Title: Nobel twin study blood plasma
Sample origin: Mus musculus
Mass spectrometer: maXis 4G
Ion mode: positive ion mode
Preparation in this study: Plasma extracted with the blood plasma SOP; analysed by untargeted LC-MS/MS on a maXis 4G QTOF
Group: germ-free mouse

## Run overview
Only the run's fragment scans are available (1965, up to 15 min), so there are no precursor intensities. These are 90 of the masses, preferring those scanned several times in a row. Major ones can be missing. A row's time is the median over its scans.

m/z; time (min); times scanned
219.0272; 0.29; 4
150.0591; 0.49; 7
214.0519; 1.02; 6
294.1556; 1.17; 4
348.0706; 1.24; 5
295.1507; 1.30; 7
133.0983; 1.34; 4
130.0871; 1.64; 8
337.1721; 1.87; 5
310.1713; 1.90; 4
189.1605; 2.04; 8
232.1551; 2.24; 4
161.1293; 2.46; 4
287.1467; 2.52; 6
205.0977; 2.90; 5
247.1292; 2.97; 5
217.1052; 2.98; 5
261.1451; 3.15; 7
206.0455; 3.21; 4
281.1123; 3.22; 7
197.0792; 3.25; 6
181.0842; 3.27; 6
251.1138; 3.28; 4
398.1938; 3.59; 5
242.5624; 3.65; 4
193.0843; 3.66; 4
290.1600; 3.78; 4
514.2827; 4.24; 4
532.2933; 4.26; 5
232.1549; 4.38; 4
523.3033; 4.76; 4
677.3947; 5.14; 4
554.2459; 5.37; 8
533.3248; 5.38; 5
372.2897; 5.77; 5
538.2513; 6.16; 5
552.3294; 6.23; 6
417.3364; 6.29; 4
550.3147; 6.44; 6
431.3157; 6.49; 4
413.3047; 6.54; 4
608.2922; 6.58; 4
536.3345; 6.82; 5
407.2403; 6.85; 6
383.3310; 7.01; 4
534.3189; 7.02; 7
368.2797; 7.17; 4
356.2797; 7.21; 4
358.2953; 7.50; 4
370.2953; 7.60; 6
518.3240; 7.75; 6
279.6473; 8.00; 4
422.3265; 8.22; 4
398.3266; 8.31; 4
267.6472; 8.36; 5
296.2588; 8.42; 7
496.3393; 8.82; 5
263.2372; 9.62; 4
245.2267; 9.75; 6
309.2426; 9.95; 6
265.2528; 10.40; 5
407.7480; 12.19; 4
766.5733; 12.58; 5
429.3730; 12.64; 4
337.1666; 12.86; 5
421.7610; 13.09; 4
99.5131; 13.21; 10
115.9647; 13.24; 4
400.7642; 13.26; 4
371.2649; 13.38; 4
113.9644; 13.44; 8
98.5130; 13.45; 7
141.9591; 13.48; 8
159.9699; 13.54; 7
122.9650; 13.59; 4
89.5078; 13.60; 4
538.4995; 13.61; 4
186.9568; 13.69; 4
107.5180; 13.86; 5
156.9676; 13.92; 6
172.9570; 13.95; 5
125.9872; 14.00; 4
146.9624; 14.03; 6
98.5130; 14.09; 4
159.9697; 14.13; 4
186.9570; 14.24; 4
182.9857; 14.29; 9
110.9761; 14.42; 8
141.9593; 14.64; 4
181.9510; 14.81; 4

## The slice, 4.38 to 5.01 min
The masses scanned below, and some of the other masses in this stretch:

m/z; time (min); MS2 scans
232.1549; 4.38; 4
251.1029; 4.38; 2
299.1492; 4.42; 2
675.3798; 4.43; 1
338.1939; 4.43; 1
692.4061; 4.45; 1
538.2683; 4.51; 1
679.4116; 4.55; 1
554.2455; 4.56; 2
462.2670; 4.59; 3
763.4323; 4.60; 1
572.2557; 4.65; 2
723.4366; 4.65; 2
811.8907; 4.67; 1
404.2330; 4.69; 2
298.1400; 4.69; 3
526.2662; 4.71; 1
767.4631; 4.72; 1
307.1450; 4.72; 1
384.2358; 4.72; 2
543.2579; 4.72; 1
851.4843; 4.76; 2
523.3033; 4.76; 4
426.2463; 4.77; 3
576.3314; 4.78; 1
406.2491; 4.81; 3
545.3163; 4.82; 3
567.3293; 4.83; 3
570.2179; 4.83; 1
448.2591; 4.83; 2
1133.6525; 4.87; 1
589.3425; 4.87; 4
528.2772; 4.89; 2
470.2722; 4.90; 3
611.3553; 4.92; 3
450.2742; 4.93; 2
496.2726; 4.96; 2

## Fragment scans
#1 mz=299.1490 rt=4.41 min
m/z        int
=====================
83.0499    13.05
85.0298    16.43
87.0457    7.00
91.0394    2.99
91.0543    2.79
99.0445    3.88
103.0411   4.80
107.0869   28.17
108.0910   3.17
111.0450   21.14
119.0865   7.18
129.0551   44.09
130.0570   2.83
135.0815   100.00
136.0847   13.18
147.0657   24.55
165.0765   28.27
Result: Assigned ions: 165.0765 C6H13O5+, 147.0657 C6H11O4+, 135.0815 C9H11O+, 129.0551 C6H9O3+, 111.0450 C6H7O2+, 107.0869 C8H11+. Likely formula C15H22O6 ([M+H]+, ion C15H23O6+).
Chance of each structure for C15H22O6 [M+H]+: Cc1ccc(C2OCC(O)C(C(O)C(O)CO)O2)cc1C, p=0.17; Cc1ccc(C2OC(CO)C(O)C(C(O)CO)O2)cc1C, p=0.08; Cc1ccc(C2OCC(O)C(C(O)C(O)CO)O2)c(C)c1, p=0.06; none of these, p=0.69

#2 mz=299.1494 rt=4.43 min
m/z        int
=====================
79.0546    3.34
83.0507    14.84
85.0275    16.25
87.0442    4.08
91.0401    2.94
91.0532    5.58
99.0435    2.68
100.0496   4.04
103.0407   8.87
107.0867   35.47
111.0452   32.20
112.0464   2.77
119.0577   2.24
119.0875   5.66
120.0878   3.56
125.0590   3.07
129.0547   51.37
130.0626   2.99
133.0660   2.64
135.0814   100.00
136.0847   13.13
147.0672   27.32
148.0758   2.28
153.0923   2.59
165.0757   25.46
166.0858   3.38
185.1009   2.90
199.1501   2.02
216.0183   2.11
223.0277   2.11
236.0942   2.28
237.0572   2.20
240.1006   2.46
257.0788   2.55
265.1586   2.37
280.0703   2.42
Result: Fragments: 135.0814 C9H11O+, 129.0547 C6H9O3+, 107.0867 C8H11+. Likely formula C15H22O6 ([M+H]+, ion C15H23O6+).
Chance of each structure for C15H22O6 [M+H]+: Cc1ccc(C2OCC(O)C(C(O)C(O)CO)O2)cc1C, p=0.17; Cc1ccc(C2OC(CO)C(O)C(C(O)CO)O2)cc1C, p=0.08; Cc1ccc(C2OCC(O)C(C(O)C(O)CO)O2)c(C)c1, p=0.06; none of these, p=0.69

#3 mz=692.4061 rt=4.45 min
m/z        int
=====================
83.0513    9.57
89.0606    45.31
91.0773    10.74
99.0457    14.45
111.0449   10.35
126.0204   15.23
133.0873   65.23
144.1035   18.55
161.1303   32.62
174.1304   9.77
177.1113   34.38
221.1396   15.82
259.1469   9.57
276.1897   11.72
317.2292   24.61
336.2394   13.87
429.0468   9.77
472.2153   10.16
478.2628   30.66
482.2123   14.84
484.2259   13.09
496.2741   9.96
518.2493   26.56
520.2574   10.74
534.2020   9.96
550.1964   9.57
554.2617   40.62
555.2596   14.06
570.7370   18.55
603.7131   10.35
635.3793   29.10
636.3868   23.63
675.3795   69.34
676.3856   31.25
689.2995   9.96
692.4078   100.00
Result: Ion formula C30H62NO16+; adduct and structure open. This scan alone may not settle the call.

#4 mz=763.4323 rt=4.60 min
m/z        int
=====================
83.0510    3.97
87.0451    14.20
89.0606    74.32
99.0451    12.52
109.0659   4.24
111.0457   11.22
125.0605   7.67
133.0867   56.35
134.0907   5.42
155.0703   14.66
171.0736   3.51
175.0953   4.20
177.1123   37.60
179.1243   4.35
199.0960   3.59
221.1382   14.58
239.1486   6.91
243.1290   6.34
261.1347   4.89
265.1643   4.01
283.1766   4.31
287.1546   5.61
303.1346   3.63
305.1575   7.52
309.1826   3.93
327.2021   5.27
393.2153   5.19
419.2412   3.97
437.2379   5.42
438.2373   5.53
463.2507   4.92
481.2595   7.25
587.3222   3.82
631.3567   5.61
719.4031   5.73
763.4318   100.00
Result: Small ions: 133.0867 C6H13O3+, 125.0605 C7H9O2+, 99.0451 C5H7O2+, 89.0606 C4H9O2+, 87.0451 C4H7O2+. Possible markers: 133.0867 (polyethylene glycol unit), 89.0606 (polyethylene glycol unit).

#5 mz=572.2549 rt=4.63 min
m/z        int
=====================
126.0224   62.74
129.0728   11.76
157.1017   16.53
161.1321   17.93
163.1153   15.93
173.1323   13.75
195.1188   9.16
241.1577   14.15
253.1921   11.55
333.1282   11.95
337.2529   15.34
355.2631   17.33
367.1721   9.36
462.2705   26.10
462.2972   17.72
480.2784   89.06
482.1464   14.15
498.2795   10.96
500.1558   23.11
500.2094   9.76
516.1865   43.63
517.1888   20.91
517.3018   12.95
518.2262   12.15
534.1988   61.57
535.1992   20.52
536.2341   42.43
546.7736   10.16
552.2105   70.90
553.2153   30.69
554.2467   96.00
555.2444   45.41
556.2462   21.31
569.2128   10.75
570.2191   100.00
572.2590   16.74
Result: Precursor loses H2O to 554.2467, 3 H2O to 518.2262. Small ions: 157.1017 C12H13+.

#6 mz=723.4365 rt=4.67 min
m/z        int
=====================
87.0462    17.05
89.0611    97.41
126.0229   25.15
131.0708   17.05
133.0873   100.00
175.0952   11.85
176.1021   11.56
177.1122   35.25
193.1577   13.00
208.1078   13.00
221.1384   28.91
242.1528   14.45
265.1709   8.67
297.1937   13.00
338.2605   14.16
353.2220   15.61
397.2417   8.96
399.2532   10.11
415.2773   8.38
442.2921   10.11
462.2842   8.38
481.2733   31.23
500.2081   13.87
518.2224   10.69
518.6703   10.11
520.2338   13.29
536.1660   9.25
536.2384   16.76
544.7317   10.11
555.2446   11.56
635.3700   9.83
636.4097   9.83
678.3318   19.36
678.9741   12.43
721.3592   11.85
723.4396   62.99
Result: Assigned product ions: 297.1937 C13H29O7+, 221.1384 C10H21O5+, 177.1122 C8H17O4+, 133.0873 C6H13O3+, 131.0708 C6H11O3+, 89.0611 C4H9O2+. Likely HO-PEG16-OH, OCCOCCOCCOCCOCCOCCOCCOCCOCCOCCOCCOCCOCCOCCOCCOCCO (C32H66O17, [M+H]+).
Chance of each structure for C32H66O17 [M+H]+: HO-PEG16-OH, OCCOCCOCCOCCOCCOCCOCCOCCOCCOCCOCCOCCOCCOCCOCCOCCO, p=0.84; none of these, p=0.16

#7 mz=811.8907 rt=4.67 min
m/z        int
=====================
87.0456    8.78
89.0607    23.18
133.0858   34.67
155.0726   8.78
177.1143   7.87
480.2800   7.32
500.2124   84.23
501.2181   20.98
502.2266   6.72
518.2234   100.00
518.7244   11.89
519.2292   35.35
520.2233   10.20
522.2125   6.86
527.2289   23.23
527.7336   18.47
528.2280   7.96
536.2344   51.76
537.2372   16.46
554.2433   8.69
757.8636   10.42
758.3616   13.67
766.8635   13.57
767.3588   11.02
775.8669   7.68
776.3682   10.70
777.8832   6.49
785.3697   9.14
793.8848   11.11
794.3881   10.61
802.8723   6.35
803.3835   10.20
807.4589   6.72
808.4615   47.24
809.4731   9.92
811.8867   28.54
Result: Precursor loses H2O to 793.8848, 3 H2O to 757.8636. Small ions: 89.0607 C4H9O2+. Possible markers: 89.0607 (polyethylene glycol unit).

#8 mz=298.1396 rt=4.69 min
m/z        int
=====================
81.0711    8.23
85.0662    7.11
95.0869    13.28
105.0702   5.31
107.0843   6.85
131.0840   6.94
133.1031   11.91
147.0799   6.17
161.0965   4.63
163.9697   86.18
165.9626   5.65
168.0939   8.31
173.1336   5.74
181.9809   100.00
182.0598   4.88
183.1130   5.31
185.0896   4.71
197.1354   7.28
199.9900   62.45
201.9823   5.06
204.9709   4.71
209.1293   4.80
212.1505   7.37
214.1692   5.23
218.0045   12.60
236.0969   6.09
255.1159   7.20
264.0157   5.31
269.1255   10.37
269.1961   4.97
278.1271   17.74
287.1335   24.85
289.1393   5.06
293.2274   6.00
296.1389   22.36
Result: Small ions: 105.0702 C8H9+, 81.0711 C6H9+.

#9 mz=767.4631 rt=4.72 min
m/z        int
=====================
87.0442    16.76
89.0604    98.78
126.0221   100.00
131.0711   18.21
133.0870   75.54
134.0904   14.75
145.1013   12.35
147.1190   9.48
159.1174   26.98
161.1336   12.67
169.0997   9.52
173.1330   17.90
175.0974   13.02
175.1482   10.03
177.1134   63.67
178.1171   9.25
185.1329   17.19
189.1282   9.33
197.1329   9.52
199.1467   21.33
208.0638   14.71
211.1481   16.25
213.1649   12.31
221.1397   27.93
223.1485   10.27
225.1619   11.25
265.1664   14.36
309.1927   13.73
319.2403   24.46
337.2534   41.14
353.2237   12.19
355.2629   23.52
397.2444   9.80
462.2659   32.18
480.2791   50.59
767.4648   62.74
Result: Small ions: 173.1330 C13H17+, 159.1174 C12H15+, 133.0870 C6H13O3+, 131.0711 C6H11O3+, 89.0604 C4H9O2+. Possible markers: 133.0870 (polyethylene glycol unit), 89.0604 (polyethylene glycol unit).

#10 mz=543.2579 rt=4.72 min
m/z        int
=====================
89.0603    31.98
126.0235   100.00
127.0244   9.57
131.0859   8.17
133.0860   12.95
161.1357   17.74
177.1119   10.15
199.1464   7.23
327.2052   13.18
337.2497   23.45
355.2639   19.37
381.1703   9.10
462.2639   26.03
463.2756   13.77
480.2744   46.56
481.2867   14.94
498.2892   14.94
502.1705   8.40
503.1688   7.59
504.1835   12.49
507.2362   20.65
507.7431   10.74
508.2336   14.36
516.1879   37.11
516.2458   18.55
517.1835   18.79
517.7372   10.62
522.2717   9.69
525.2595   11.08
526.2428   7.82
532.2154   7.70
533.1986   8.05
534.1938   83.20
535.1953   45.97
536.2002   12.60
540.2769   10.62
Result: Small ions: 131.0859 C10H11+, 89.0603 C4H9O2+. Possible markers: 89.0603 (polyethylene glycol unit).

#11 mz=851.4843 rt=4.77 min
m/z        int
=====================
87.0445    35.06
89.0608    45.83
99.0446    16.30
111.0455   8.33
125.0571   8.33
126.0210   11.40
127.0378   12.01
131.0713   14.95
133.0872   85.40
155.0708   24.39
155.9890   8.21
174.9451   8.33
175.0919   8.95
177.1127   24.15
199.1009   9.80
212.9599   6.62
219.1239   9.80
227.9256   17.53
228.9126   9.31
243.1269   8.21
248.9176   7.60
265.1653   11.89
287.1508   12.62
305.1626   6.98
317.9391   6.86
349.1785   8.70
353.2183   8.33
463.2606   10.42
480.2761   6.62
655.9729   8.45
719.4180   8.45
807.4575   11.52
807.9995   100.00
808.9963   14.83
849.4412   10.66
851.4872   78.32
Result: Small ions: 133.0872 C6H13O3+, 131.0713 C6H11O3+, 99.0446 C5H7O2+, 89.0608 C4H9O2+, 87.0445 C4H7O2+. Possible markers: 133.0872 (polyethylene glycol unit), 89.0608 (polyethylene glycol unit).

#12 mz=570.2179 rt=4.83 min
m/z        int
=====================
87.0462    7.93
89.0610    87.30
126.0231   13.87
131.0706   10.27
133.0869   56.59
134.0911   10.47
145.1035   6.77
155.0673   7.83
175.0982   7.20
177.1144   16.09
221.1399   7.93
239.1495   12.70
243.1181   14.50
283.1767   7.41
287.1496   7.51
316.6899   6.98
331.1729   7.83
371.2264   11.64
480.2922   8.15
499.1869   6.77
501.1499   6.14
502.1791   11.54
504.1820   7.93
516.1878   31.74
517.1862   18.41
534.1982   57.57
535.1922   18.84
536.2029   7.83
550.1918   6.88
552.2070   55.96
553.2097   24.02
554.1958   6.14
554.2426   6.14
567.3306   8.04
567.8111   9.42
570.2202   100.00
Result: Precursor loses 2 H2O to 534.1982, 3 H2O to 516.1878. Small ions: 133.0869 C6H13O3+, 89.0610 C4H9O2+. Possible markers: 133.0869 (polyethylene glycol unit), 89.0610 (polyethylene glycol unit).

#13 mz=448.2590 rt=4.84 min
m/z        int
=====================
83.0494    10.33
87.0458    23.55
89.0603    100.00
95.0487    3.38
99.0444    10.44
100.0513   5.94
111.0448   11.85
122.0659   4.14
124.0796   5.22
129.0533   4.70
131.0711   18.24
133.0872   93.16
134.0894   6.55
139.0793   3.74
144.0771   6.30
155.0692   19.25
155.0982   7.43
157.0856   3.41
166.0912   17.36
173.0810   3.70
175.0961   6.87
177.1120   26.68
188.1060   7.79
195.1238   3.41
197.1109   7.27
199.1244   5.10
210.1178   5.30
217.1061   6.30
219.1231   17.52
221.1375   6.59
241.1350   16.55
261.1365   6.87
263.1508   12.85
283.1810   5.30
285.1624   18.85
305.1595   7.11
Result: Small ions: 144.0771 C5H10N3O2+, 133.0872 C6H13O3+, 131.0711 C6H11O3+, 111.0448 C6H7O2+, 89.0603 C4H9O2+. Possible markers: 133.0872 (polyethylene glycol unit), 89.0603 (polyethylene glycol unit).

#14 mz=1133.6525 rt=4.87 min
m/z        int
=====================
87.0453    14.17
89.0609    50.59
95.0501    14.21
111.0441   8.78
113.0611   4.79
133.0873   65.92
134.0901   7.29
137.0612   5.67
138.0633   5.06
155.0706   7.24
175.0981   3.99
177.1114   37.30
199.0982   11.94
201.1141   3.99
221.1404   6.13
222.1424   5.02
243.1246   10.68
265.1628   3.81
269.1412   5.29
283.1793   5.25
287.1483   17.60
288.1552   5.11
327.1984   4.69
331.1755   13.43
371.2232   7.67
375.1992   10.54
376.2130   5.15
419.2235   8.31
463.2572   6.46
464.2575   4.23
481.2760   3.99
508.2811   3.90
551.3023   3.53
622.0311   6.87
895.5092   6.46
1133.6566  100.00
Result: Small ions: 137.0612 C8H9O2+, 133.0873 C6H13O3+, 95.0501 C6H7O+, 89.0609 C4H9O2+, 87.0453 C4H7O2+. Possible markers: 133.0873 (polyethylene glycol unit), 89.0609 (polyethylene glycol unit).

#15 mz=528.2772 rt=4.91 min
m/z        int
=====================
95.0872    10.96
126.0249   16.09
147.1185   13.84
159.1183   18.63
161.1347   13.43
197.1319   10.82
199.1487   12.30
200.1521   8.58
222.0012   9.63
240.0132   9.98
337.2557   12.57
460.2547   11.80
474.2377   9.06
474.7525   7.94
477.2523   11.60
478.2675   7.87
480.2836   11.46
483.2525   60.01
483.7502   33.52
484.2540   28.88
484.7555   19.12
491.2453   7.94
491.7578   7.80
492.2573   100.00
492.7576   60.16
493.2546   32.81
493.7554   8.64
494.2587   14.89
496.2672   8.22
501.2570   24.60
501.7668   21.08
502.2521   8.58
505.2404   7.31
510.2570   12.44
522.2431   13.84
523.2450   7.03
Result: Precursor loses 2 H2O to 492.2573. Small ions: 159.1183 C12H15+.

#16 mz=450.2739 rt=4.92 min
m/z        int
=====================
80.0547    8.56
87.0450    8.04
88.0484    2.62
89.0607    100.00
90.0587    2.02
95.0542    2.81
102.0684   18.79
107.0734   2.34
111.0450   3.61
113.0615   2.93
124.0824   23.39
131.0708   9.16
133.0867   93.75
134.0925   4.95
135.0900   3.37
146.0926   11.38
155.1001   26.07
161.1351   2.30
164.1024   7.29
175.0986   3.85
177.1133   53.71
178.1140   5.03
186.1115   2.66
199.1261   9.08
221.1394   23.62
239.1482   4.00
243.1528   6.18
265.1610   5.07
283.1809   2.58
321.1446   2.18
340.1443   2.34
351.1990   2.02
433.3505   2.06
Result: Small ions: 146.0926 C5H12N3O2+, 133.0867 C6H13O3+, 89.0607 C4H9O2+, 87.0450 C4H7O2+. Possible markers: 133.0867 (polyethylene glycol unit), 89.0607 (polyethylene glycol unit).

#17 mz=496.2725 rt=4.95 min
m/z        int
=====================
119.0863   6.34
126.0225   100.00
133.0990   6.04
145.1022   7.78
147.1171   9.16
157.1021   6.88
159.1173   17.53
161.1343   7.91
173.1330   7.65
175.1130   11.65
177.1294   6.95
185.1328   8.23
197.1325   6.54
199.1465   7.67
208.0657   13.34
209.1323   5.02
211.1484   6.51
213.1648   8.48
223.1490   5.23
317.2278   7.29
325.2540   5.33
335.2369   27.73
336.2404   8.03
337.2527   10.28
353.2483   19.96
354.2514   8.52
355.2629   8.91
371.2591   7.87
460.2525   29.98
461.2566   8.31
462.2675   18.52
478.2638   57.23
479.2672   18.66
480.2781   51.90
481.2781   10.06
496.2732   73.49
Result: Assigned product ions: 478.2638 C26H40NO5S+, 460.2525 C26H38NO4S+, 126.0225 C2H8NO3S+. Likely formula C26H41NO6S ([M+H]+, ion C26H42NO6S+).
Chance of each structure for C26H41NO6S [M+H]+: CC(CCC(=O)NCCS(=O)(=O)O)C1CCC2C3CCC4CC(=O)CCC4(C)C3=CC(O)C12C (in silico), p=0.10; CC(CCC(=O)NCCS(=O)(=O)O)C1CCC2C3C(=O)C=C4CC(O)CCC4(C)C3CCC12C (in silico), p=0.04; CC(CCC(=O)NCCS(=O)(=O)O)C1CCC2C3=C(C(=O)CC21C)C1(C)CCC(O)CC1CC3 (in silico), p=0.04; none of these, p=0.82

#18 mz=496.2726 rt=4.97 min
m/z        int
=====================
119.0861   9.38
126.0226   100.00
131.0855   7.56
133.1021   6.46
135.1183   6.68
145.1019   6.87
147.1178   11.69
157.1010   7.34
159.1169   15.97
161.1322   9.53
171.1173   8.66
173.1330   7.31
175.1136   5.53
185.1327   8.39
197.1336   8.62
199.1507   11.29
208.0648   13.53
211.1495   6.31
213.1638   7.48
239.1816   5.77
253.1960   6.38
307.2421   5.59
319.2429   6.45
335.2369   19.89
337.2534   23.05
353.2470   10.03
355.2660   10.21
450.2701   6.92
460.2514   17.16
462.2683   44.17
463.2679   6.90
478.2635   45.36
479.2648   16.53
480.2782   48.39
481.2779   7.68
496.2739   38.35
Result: Assigned product ions: 478.2635 C26H40NO5S+, 126.0226 C2H8NO3S+. Likely formula C26H41NO6S ([M+H]+, ion C26H42NO6S+). Class: Steroids and steroid derivatives.
Chance of each structure for C26H41NO6S [M+H]+: CC(CCC(=O)NCCS(=O)(=O)O)C1CCC2C3CCC4CC(=O)CCC4(C)C3=CC(O)C12C (in silico), p=0.10; CC(CCC(=O)NCCS(=O)(=O)O)C1CCC2C3C(=O)C=C4CC(O)CCC4(C)C3CCC12C (in silico), p=0.04; CC(CCC(=O)NCCS(=O)(=O)O)C1CCC2C3=C(C(=O)CC21C)C1(C)CCC(O)CC1CC3 (in silico), p=0.04; none of these, p=0.82

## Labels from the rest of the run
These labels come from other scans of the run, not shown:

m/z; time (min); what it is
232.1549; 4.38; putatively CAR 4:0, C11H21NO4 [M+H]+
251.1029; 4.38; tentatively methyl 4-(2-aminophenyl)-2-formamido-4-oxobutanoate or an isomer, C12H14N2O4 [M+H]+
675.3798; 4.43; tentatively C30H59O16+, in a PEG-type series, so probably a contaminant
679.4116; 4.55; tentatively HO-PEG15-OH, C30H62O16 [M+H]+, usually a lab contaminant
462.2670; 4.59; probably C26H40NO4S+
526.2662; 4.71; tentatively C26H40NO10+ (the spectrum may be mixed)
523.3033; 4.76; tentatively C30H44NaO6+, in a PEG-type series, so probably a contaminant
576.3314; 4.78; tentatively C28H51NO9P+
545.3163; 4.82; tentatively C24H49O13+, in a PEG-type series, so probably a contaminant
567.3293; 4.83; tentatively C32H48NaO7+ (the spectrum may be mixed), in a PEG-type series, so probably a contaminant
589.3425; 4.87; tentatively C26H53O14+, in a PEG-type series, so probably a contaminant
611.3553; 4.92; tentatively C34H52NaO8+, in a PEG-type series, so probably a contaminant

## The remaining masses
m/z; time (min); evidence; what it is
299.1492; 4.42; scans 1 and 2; probably C15H22O6 [M+H]+
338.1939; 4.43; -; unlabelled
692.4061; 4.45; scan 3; probably C30H62NO16+
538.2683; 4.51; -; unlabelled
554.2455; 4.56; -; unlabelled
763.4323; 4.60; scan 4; unlabelled
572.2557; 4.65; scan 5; unlabelled
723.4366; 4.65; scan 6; likely HO-PEG16-OH, C32H66O17 [M+H]+, usually a lab contaminant
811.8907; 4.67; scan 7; unlabelled
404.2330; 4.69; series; probably an ethoxylated polymer, one of a series with steps of C2H4O
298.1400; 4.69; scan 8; unlabelled
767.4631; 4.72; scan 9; unlabelled
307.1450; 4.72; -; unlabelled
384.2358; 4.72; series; probably an ethoxylated polymer, one of a series with steps of C2H4O
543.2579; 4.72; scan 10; unlabelled
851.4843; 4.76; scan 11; unlabelled
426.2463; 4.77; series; probably an ethoxylated polymer, one of a series with steps of C2H4O
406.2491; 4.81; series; probably an ethoxylated polymer, one of a series with steps of C2H4O
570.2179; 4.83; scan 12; unlabelled
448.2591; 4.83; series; probably an ethoxylated polymer, one of a series with steps of C2H4O
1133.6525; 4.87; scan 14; unlabelled
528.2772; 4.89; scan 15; unlabelled
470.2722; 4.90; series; probably an ethoxylated polymer, one of a series with steps of C2H4O
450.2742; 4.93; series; probably an ethoxylated polymer, one of a series with steps of C2H4O
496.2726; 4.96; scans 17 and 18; probably C26H41NO6S [M+H]+